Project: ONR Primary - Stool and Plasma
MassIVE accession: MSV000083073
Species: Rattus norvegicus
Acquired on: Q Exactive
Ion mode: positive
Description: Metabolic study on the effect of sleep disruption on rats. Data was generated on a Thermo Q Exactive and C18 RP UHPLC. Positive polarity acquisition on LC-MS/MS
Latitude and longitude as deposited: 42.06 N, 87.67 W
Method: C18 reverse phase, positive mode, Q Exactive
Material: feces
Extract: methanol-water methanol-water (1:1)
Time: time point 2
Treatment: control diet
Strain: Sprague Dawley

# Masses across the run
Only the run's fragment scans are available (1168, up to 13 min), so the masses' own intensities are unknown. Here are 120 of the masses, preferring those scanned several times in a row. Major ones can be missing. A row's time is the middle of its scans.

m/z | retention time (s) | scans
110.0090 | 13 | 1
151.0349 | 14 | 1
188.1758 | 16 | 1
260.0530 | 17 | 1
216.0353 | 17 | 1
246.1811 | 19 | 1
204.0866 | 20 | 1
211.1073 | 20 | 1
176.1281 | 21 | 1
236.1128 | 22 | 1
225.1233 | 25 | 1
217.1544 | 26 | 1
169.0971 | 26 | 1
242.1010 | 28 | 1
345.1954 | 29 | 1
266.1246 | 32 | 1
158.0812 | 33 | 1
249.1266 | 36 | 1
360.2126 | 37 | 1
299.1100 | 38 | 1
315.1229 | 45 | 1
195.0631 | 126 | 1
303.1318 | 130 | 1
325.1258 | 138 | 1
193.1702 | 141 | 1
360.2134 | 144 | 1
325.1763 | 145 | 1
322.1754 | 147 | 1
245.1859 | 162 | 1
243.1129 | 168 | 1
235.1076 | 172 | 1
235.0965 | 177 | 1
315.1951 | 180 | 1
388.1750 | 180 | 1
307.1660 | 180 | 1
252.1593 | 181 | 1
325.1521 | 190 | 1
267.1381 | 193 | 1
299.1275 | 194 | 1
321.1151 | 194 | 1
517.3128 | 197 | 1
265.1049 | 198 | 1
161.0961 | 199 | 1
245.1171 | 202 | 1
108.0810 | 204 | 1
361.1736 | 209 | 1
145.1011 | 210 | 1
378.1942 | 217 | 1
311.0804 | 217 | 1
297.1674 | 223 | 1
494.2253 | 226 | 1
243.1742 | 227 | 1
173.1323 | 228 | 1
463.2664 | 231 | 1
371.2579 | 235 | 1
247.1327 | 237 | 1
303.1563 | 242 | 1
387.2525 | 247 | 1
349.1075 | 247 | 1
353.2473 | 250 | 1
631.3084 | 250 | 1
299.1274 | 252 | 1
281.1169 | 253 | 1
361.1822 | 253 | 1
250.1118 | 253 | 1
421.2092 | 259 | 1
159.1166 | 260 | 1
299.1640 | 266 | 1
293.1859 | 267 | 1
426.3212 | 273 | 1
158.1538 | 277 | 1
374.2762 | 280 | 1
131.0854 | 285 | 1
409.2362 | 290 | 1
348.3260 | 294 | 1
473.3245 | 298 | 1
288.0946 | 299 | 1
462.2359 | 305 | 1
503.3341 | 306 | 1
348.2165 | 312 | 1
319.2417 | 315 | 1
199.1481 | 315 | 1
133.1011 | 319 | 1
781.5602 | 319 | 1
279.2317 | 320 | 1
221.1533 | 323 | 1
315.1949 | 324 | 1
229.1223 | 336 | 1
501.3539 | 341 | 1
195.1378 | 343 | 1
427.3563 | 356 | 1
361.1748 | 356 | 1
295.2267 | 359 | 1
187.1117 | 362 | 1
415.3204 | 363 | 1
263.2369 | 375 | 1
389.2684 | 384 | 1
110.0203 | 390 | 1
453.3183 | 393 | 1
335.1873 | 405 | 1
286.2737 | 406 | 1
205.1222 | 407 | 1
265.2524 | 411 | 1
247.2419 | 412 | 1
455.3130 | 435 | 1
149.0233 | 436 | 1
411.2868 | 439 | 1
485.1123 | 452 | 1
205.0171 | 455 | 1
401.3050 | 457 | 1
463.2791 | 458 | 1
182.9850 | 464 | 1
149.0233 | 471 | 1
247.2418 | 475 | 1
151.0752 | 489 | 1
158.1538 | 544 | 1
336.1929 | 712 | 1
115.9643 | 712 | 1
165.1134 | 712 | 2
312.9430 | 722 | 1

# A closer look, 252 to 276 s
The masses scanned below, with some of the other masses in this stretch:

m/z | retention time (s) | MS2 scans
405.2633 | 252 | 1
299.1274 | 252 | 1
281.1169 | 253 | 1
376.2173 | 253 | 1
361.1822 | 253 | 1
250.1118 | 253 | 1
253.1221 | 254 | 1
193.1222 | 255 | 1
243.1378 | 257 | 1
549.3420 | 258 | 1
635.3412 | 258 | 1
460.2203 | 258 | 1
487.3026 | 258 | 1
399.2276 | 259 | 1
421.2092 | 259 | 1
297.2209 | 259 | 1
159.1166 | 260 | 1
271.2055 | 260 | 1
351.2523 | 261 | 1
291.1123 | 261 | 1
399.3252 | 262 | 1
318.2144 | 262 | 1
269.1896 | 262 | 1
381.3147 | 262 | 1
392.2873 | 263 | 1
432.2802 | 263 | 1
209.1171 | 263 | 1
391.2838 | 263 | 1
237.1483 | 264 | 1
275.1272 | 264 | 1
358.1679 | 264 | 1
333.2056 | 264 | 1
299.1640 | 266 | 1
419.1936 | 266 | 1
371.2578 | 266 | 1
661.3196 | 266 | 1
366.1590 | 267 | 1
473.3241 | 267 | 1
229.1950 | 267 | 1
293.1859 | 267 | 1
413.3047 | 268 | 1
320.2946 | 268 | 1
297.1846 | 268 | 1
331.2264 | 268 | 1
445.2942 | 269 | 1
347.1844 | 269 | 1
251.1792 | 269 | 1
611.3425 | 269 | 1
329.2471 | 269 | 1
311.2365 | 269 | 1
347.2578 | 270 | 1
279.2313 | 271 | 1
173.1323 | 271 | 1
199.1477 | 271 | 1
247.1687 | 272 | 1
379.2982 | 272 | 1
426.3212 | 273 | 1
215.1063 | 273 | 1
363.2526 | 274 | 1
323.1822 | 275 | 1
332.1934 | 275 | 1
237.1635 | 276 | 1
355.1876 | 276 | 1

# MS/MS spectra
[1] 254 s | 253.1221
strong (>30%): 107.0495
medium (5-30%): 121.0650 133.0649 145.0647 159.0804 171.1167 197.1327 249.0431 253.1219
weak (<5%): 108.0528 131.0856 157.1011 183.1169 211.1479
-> Ion formula C17H17O2+; adduct and structure open.
Peak formulas, by exact mass: 107.0495 C7H7O+ | 121.0650 C8H9O+ | 133.0649 C9H9O+ | 145.0647 C10H9O+ | 159.0804 C11H11O+ | 171.1167 C13H15+ | 183.1169 C14H15+ | 197.1327 C15H17+ | 253.1219 C17H17O2+ precursor
Chance of each structure for C17H16O2 [M+H]+: 0.05 2,2'-spirobi[1,3-dihydroindene]-5,5'-diol, Oc1ccc2c(c1)CC1(C2)Cc2ccc(O)cc2C1 | 0.04 1,5-bis(4-hydroxyphenyl)-1,4-pentadiene, Oc1ccc(C=CCC=Cc2ccc(O)cc2)cc1 | 0.03 Oc1ccc(CC2CC=Cc3cc(O)ccc32)cc1 | 0.88 none of these

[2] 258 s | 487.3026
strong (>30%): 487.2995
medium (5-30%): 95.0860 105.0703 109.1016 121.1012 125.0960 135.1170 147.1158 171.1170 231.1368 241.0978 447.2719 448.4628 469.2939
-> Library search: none. Candidate ion formulas, none certain: C27H44NaO6+ 0.47. Neutral losses: H2O to 469.2939. Fragments with one fitting formula: 171.1170 C13H15+, 135.1170 C10H15+, 125.0960 C8H13O+, 121.1012 C9H13+, 109.1016 C8H13+, 105.0703 C8H9+, 95.0860 C7H11+.

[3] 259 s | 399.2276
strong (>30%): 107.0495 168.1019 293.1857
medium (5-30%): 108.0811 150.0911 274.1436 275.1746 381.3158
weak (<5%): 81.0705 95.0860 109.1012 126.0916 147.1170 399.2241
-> C23H31N2O4+; most likely C23H30N2O4 as [M+H]+. No structure assigned.
Peak formulas, by exact mass: 95.0860 C7H11+ | 107.0495 C7H7O+ | 108.0811 C7H10N+ | 150.0911 C9H12NO+ | 168.1019 C9H14NO2+ | 274.1436 C16H20NO3+ | 293.1857 C16H25N2O3+ | 399.2241 C23H31N2O4+ precursor

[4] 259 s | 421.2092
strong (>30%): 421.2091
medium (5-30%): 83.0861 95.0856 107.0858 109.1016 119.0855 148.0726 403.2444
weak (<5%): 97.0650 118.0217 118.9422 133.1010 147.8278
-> Comes out with scan 3, and the two masses fit one molecule, C23H30N2O4, as [M+H]+ there and [M+Na]+ here. That would make the ion C23H30N2NaO4+.
Peak formulas, by exact mass: 83.0861 C6H11+ | 95.0856 C7H11+ | 97.0650 C6H9O+ | 107.0858 C8H11+ | 109.1016 C8H13+ | 119.0855 C9H11+ | 133.1010 C10H13+ | 148.0726 C7H11NNaO+ | 421.2091 C23H30N2NaO4+ precursor

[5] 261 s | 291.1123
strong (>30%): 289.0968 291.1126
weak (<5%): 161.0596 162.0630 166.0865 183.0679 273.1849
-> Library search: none. Candidate ion formulas, none certain: C18H15N2O2+ 0.81. Top candidate: [M+H]+ of C18H14N2O2.

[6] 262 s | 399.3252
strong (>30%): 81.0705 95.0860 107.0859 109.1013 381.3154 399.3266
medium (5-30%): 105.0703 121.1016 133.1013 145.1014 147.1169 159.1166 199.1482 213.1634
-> Level 3: related to the [M+H-2H2O]+ ion of Lithocholic acid, CC(CCC(=O)O)C1CCC2C3CCC4CC(O)CCC4(C)C3CCC12C, with +C3H6O (+58.0419 Da). That gives C27H43O2+. Treat the relationship as a lead only.
Peak formulas, by exact mass: 81.0705 C6H9+ | 95.0860 C7H11+ | 105.0703 C8H9+ | 107.0859 C8H11+ | 109.1013 C8H13+ | 121.1016 C9H13+ | 133.1013 C10H13+ | 145.1014 C11H13+ | 147.1169 C11H15+ | 159.1166 C12H15+ | 199.1482 C15H19+ | 213.1634 C16H21+ | 381.3154 C27H41O+ | 399.3266 C27H43O2+ precursor

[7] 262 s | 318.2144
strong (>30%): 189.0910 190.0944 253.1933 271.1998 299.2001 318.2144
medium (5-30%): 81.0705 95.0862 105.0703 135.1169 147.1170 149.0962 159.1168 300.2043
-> Ion formula C20H29O3+; adduct and structure open. What was isolated is the M+1 isotope of that ion.

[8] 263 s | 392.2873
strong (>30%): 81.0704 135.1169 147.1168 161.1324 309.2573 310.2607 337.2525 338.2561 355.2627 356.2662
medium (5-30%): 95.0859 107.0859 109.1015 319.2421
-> [M+H]+ of C24H38O4; probably 12-Ketolithocholic acid, CC(CCC(=O)O)C1CCC2C3CCC4CC(O)CCC4(C)C3CC(=O)C12C or a near isomer. Class: Steroids and steroid derivatives. What was isolated is the M+1 isotope of that ion.

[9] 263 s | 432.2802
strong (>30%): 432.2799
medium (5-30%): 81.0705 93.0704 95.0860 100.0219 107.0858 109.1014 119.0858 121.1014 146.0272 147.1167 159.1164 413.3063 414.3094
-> C24H40NaO5+; most likely C24H40O5 as [M+Na]+. No structure assigned. What was isolated is the M+1 isotope of that ion.

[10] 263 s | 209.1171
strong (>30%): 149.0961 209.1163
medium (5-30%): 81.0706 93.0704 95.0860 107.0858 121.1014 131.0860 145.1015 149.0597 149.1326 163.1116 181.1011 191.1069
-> Ion formula C12H17O3+; adduct and structure open.
Peak formulas, by exact mass: 81.0706 C6H9+ | 93.0704 C7H9+ | 95.0860 C7H11+ | 107.0858 C8H11+ | 121.1014 C9H13+ | 131.0860 C10H11+ | 145.1015 C11H13+ | 149.0597 C9H9O2+ | 149.0961 C10H13O+ | 163.1116 C11H15O+ | 191.1069 C12H15O2+ | 209.1163 C12H17O3+ precursor

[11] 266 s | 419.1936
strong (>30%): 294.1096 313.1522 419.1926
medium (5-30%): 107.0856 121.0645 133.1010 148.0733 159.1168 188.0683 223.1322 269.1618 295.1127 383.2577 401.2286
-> C23H28N2NaO4+; most likely C23H28N2O4 as [M+Na]+. No structure assigned. A better scan would help confirm this.
Peak formulas, by exact mass: 107.0856 C8H11+ | 121.0645 C8H9O+ | 133.1010 C10H13+ | 148.0733 C7H11NNaO+ | 159.1168 C12H15+ | 188.0683 C9H11NNaO2+ | 294.1096 C16H17NNaO3+ | 313.1522 C16H22N2NaO3+ | 419.1926 C23H28N2NaO4+ precursor

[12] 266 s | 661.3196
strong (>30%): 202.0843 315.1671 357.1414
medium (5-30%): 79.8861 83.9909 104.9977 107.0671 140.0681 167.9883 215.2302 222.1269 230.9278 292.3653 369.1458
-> Ion formula probably C34H46N4NaO8+.
Peak formulas, by exact mass: 140.0681 C5H11NNaO2+ | 202.0843 C10H13NNaO2+ | 315.1671 C13H23N4O5+

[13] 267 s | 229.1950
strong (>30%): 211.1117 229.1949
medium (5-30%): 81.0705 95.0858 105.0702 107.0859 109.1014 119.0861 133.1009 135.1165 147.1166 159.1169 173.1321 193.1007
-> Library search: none. Formula: undetermined. Neutral losses: C4H8 to 173.1321. Fragments with one fitting formula: 159.1169 C12H15+, 147.1166 C11H15+, 135.1165 C10H15+, 133.1009 C10H13+, 119.0861 C9H11+, 109.1014 C8H13+, 107.0859 C8H11+, 105.0702 C8H9+, 95.0858 C7H11+, 81.0705 C6H9+.

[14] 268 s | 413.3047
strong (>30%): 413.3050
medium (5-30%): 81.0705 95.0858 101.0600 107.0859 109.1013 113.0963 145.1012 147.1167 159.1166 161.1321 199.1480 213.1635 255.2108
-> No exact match. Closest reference: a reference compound, CC(C=CC(=O)O)C1CCC2C3CCC4CC(O)CCC4(C)C3CC(O)C12C ([M+H-2H2O]+ 355.2632), shifted by +58.0419 (+C3H6O). Ion formula C27H41O3+. The formula is firmer than the structure.
Peak formulas, by exact mass: 95.0858 C7H11+ | 107.0859 C8H11+ | 109.1013 C8H13+ | 145.1012 C11H13+ | 147.1167 C11H15+ | 159.1166 C12H15+ | 161.1321 C12H17+ | 199.1480 C15H19+ | 213.1635 C16H21+ | 255.2108 C19H27+ | 413.3050 C27H41O3+ precursor

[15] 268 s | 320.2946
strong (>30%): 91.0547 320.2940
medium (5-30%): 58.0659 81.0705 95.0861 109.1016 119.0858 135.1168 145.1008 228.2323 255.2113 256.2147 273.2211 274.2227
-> Ion formula probably C21H38NO+.
Peak formulas, by exact mass: 58.0659 C3H8N+ | 81.0705 C6H9+ | 91.0547 C7H7+ | 95.0861 C7H11+ | 109.1016 C8H13+ | 119.0858 C9H11+ | 135.1168 C10H15+ | 145.1008 C11H13+ | 228.2323 C14H30NO+ | 320.2940 C21H38NO+ precursor
Chance of each structure for C21H37NO [M+H]+: 0.32 Funtumidine, CC(O)C1CCC2C3CCC4CC(N)CCC4(C)C3CCC12C | 0.12 CC(N)C1CCC2C3CCC4CC(O)CCC4(C)C3CCC12C | 0.09 CCN1CCCC2(C)C3CCC4(C)C(CCC4(C)O)C3CCC12 | 0.47 none of these

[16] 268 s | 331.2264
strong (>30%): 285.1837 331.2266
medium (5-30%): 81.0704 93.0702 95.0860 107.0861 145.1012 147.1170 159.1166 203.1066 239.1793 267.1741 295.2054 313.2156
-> Ion formula C21H31O3+; adduct and structure open.
Peak formulas, by exact mass: 81.0704 C6H9+ | 93.0702 C7H9+ | 95.0860 C7H11+ | 107.0861 C8H11+ | 145.1012 C11H13+ | 147.1170 C11H15+ | 159.1166 C12H15+ | 203.1066 C13H15O2+ | 239.1793 C18H23+ | 267.1741 C19H23O+ | 295.2054 C21H27O+ | 313.2156 C21H29O2+ | 331.2266 C21H31O3+ precursor

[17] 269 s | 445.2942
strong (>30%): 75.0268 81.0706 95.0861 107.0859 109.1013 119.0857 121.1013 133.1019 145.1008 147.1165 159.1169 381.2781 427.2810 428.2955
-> Ion formula C27H41O5+; adduct and structure open.
Peak formulas, by exact mass: 81.0706 C6H9+ | 95.0861 C7H11+ | 107.0859 C8H11+ | 109.1013 C8H13+ | 119.0857 C9H11+ | 121.1013 C9H13+ | 133.1019 C10H13+ | 145.1008 C11H13+ | 147.1165 C11H15+ | 159.1169 C12H15+ | 381.2781 C26H37O2+

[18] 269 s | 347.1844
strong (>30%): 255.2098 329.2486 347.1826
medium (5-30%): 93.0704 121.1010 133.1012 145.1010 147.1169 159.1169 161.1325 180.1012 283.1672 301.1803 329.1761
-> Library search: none. Formula: undetermined. Neutral losses: CH2O2 to 301.1803. Fragments with one fitting formula: 161.1325 C12H17+, 159.1169 C12H15+, 147.1169 C11H15+, 145.1010 C11H13+, 133.1012 C10H13+, 121.1010 C9H13+, 93.0704 C7H9+.

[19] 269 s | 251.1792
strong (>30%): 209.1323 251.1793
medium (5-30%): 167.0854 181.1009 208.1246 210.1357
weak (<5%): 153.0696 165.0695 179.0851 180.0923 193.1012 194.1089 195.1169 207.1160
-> Ion formula C19H23+; adduct and structure open.
Peak formulas, by exact mass: 167.0854 C13H11+ | 181.1009 C14H13+ | 193.1012 C15H13+ | 208.1246 C16H16+• | 209.1323 C16H17+ | 251.1793 C19H23+ precursor

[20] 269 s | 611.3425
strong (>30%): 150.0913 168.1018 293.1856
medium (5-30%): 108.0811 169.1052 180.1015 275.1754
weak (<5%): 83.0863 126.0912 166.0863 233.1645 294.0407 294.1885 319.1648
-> Ion formula probably C33H47N4O7+. Class: Tetrapyrroles and derivatives.
Peak formulas, by exact mass: 108.0811 C7H10N+ | 126.0912 C7H12NO+ | 150.0913 C9H12NO+ | 168.1018 C9H14NO2+ | 180.1015 C10H14NO2+ | 233.1645 C14H21N2O+ | 275.1754 C16H23N2O2+ | 293.1856 C16H25N2O3+

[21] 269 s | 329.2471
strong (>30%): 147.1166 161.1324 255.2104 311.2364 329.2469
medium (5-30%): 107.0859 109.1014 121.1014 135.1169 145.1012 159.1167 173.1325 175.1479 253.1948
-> Ion formula C22H33O2+; adduct and structure open. Class: Steroids and steroid derivatives.
Peak formulas, by exact mass: 107.0859 C8H11+ | 109.1014 C8H13+ | 121.1014 C9H13+ | 135.1169 C10H15+ | 145.1012 C11H13+ | 147.1166 C11H15+ | 159.1167 C12H15+ | 161.1324 C12H17+ | 173.1325 C13H17+ | 175.1479 C13H19+ | 253.1948 C19H25+ | 255.2104 C19H27+ | 311.2364 C22H31O+ | 329.2469 C22H33O2+ precursor

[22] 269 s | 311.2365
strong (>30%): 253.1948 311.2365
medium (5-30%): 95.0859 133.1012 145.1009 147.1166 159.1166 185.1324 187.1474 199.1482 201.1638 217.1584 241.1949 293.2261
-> Ion formula C22H31O+; adduct and structure open.
Peak formulas, by exact mass: 95.0859 C7H11+ | 133.1012 C10H13+ | 145.1009 C11H13+ | 147.1166 C11H15+ | 159.1166 C12H15+ | 185.1324 C14H17+ | 199.1482 C15H19+ | 201.1638 C15H21+ | 217.1584 C15H21O+ | 241.1949 C18H25+ | 253.1948 C19H25+ | 293.2261 C22H29+ | 311.2365 C22H31O+ precursor

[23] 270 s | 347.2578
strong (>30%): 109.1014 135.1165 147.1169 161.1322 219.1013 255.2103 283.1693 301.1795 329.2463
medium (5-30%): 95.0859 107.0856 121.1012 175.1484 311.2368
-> Ion formula C22H35O3+; adduct and structure open. Class: Steroids and steroid derivatives.
Peak formulas, by exact mass: 95.0859 C7H11+ | 107.0856 C8H11+ | 109.1014 C8H13+ | 121.1012 C9H13+ | 135.1165 C10H15+ | 147.1169 C11H15+ | 161.1322 C12H17+ | 175.1484 C13H19+ | 219.1013 C13H15O3+ | 255.2103 C19H27+ | 311.2368 C22H31O+

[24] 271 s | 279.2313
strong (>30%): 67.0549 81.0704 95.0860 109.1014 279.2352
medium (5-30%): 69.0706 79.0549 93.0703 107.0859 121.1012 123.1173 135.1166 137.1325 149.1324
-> C18H32O3, seen as [M+H-H2O]+: FA 18:2;O. The places of the oxygens and of any double bond are not determined. Class: fatty acid.
Peak formulas, by exact mass: 67.0549 C5H7+ | 69.0706 C5H9+ | 79.0549 C6H7+ | 81.0704 C6H9+ | 93.0703 C7H9+ | 95.0860 C7H11+ | 107.0859 C8H11+ | 109.1014 C8H13+ | 121.1012 C9H13+ | 123.1173 C9H15+ | 135.1166 C10H15+ | 137.1325 C10H17+ | 149.1324 C11H17+ | 279.2352 C18H31O2+ precursor

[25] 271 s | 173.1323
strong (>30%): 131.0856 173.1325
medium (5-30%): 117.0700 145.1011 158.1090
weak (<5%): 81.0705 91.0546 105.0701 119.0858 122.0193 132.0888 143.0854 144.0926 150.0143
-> Ion formula C13H17+; adduct and structure open.
Peak formulas, by exact mass: 81.0705 C6H9+ | 91.0546 C7H7+ | 105.0701 C8H9+ | 117.0700 C9H9+ | 119.0858 C9H11+ | 131.0856 C10H11+ | 143.0854 C11H11+ | 145.1011 C11H13+ | 158.1090 C12H14+• | 173.1325 C13H17+ precursor
Chance of each structure: 0.05 4,6,7-trimethyl-1,2,3,4-tetrahydronaphthalen-1-ol, Cc1cc2c(cc1C)C(O)CCC2C as [M+H-H2O]+ | 0.04 2,2,4,7-tetramethyl-1,3-dihydroinden-1-ol, Cc1ccc(C)c2c1CC(C)(C)C2O as [M+H-H2O]+ | 0.03 1,1,6-Trimethyl-1,2-dihydronaphthalene, Cc1ccc2c(c1)C=CCC2(C)C as [M+H]+ | 0.88 none of these

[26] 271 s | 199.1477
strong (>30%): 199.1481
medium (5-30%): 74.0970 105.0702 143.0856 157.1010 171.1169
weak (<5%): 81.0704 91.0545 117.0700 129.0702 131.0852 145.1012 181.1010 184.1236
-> Ion formula C15H19+; adduct and structure open.
Peak formulas, by exact mass: 81.0704 C6H9+ | 91.0545 C7H7+ | 105.0702 C8H9+ | 117.0700 C9H9+ | 129.0702 C10H9+ | 131.0852 C10H11+ | 143.0856 C11H11+ | 145.1012 C11H13+ | 157.1010 C12H13+ | 171.1169 C13H15+ | 199.1481 C15H19+ precursor

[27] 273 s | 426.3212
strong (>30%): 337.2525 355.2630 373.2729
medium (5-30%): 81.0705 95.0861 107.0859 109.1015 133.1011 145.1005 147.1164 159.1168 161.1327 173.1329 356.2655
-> cholic acid, CC(CCC(=O)O)C1CCC2C3C(O)CC4CC(O)CCC4(C)C3CC(O)C12C or a close isomer (C24H40O5, [M+NH4]+). Class: Steroids and steroid derivatives.
Peak formulas, by exact mass: 81.0705 C6H9+ | 95.0861 C7H11+ | 107.0859 C8H11+ | 109.1015 C8H13+ | 133.1011 C10H13+ | 145.1005 C11H13+ | 147.1164 C11H15+ | 159.1168 C12H15+ | 161.1327 C12H17+ | 173.1329 C13H17+ | 337.2525 C24H33O+ | 355.2630 C24H35O2+
Chance of each structure for C24H40O5 [M+NH4]+: 0.44 cholic acid, CC(CCC(=O)O)C1CCC2C3C(O)CC4CC(O)CCC4(C)C3CC(O)C12C | 0.10 Muricholic acid, CC(CCC(=O)O)C1CCC2C3C(O)C(O)C4CC(O)CCC4(C)C3CCC12C | 0.07 CC(CCC(=O)O)C1C(O)CC2C3C(O)CC4CCCCC4(C)C3CC(O)C21C | 0.05 CC(CCC(=O)O)C1CC(O)C2C3CCC4CC(O)CCC4(C)C3C(O)CC12C | 0.04 1,3,12-Trihydroxycholan-24-oic acid, CC(CCC(=O)O)C1CCC2C3CCC4CC(O)CC(O)C4(C)C3CC(O)C12C | 0.30 none of these

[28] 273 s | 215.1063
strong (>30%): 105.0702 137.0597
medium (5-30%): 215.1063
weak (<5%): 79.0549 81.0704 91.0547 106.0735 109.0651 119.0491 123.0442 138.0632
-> Ion formula C14H15O2+; adduct and structure open. Class: Stilbenes.
Peak formulas, by exact mass: 105.0702 C8H9+ | 137.0597 C8H9O2+ | 215.1063 C14H15O2+ precursor

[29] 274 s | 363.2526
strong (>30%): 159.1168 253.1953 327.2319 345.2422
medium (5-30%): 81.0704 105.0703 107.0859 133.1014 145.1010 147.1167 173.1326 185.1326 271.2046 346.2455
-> C22H35O4+; most likely C22H34O4 as [M+H]+. No structure assigned. Class: Steroids and steroid derivatives.
Peak formulas, by exact mass: 81.0704 C6H9+ | 105.0703 C8H9+ | 107.0859 C8H11+ | 133.1014 C10H13+ | 145.1010 C11H13+ | 147.1167 C11H15+ | 159.1168 C12H15+ | 173.1326 C13H17+ | 185.1326 C14H17+ | 253.1953 C19H25+ | 327.2319 C22H31O2+ | 345.2422 C22H33O3+
Chance of each structure: 0.12 Dinorhyocholic acid, CC(C(=O)O)C1CCC2C3C(O)C(O)C4CC(O)CCC4(C)C3CCC12C as [M+H-H2O]+ | 0.09 CC1C(=O)OC2CC3C4CCC5CC(O)C(O)CC5(C)C4CCC3(C)C21 as [M+H]+ | 0.08 CC(C(=O)O)C1CCC2C3CCC4CC(O)CCC4(C)C3C(=O)CC12C as [M+H]+ | 0.07 Dinoravicholic acid, CC(C(=O)O)C1C(O)CC2C3C(O)CC4CC(O)CCC4(C)C3CCC21C as [M+H-H2O]+ | 0.64 none of these

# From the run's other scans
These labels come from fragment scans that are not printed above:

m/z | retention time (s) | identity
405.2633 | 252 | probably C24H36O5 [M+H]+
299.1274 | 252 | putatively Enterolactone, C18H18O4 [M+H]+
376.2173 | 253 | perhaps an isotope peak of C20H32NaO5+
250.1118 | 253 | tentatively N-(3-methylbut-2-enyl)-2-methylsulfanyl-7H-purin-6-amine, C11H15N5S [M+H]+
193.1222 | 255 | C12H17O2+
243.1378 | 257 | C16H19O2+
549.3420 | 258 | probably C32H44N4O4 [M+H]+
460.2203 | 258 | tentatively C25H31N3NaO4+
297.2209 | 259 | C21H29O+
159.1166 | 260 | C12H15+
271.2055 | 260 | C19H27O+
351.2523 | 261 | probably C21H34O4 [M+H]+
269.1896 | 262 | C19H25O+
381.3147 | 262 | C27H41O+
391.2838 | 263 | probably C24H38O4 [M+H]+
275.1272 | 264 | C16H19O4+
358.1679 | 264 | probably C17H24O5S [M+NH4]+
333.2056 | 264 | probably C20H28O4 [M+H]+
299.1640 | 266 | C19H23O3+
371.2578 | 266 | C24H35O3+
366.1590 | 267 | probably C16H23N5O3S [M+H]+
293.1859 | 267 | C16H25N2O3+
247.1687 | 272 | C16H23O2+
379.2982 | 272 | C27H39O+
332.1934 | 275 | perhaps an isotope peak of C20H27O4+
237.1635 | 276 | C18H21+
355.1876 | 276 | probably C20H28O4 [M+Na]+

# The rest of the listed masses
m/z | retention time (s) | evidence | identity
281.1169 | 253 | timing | probably [M+H-H2O]+ of the molecule that gives 299.1274 (putatively Enterolactone)
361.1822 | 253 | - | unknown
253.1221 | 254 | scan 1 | C17H17O2+
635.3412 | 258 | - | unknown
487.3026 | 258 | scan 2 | unknown
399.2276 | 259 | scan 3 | probably C23H30N2O4 [M+H]+
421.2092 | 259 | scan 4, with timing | probably [M+Na]+ of the molecule that gives 399.2276 (C23H30N2O4)
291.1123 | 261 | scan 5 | unknown
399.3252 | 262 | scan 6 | C27H43O2+
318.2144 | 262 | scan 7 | perhaps an isotope peak of C20H29O3+
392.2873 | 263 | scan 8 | perhaps an isotope peak of C24H39O4+
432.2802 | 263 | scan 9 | perhaps an isotope peak of C24H40NaO5+
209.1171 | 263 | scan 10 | C12H17O3+
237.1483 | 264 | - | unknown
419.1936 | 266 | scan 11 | probably C23H28N2O4 [M+Na]+
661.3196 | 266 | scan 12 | tentatively C34H46N4NaO8+
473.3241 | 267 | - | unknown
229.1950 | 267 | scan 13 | unknown
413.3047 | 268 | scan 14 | C27H41O3+
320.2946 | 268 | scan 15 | tentatively C21H38NO+
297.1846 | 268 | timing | probably [M+H-2H2O]+ of the molecule that gives 333.2056 (C20H28O4)
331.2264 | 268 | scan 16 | C21H31O3+
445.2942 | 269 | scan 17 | C27H41O5+
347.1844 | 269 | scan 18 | unknown
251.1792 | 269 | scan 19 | C19H23+
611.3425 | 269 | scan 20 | tentatively C33H47N4O7+
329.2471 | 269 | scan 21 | C22H33O2+
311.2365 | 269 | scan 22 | C22H31O+
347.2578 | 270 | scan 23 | C22H35O3+
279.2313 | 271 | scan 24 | putatively FA 18:2;O, C18H32O3 [M+H-H2O]+
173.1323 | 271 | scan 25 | C13H17+
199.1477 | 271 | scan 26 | C15H19+
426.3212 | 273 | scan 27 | cholic acid or an isomer, C24H40O5 [M+NH4]+
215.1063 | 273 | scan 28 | C14H15O2+
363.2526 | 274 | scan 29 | probably C22H34O4 [M+H]+
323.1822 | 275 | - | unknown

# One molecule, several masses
- At 252 s, 2 masses probably come from one molecule, putatively Enterolactone (C18H18O4): 299.1274 [M+H]+ and 281.1169 [M+H-H2O]+.
- At 259 s, 2 masses probably come from one molecule, C23H30N2O4: 399.2276 [M+H]+ and 421.2092 [M+Na]+.
- At 264 s, 2 masses probably come from one molecule, C20H28O4: 333.2056 [M+H]+ and 297.1846 [M+H-2H2O]+.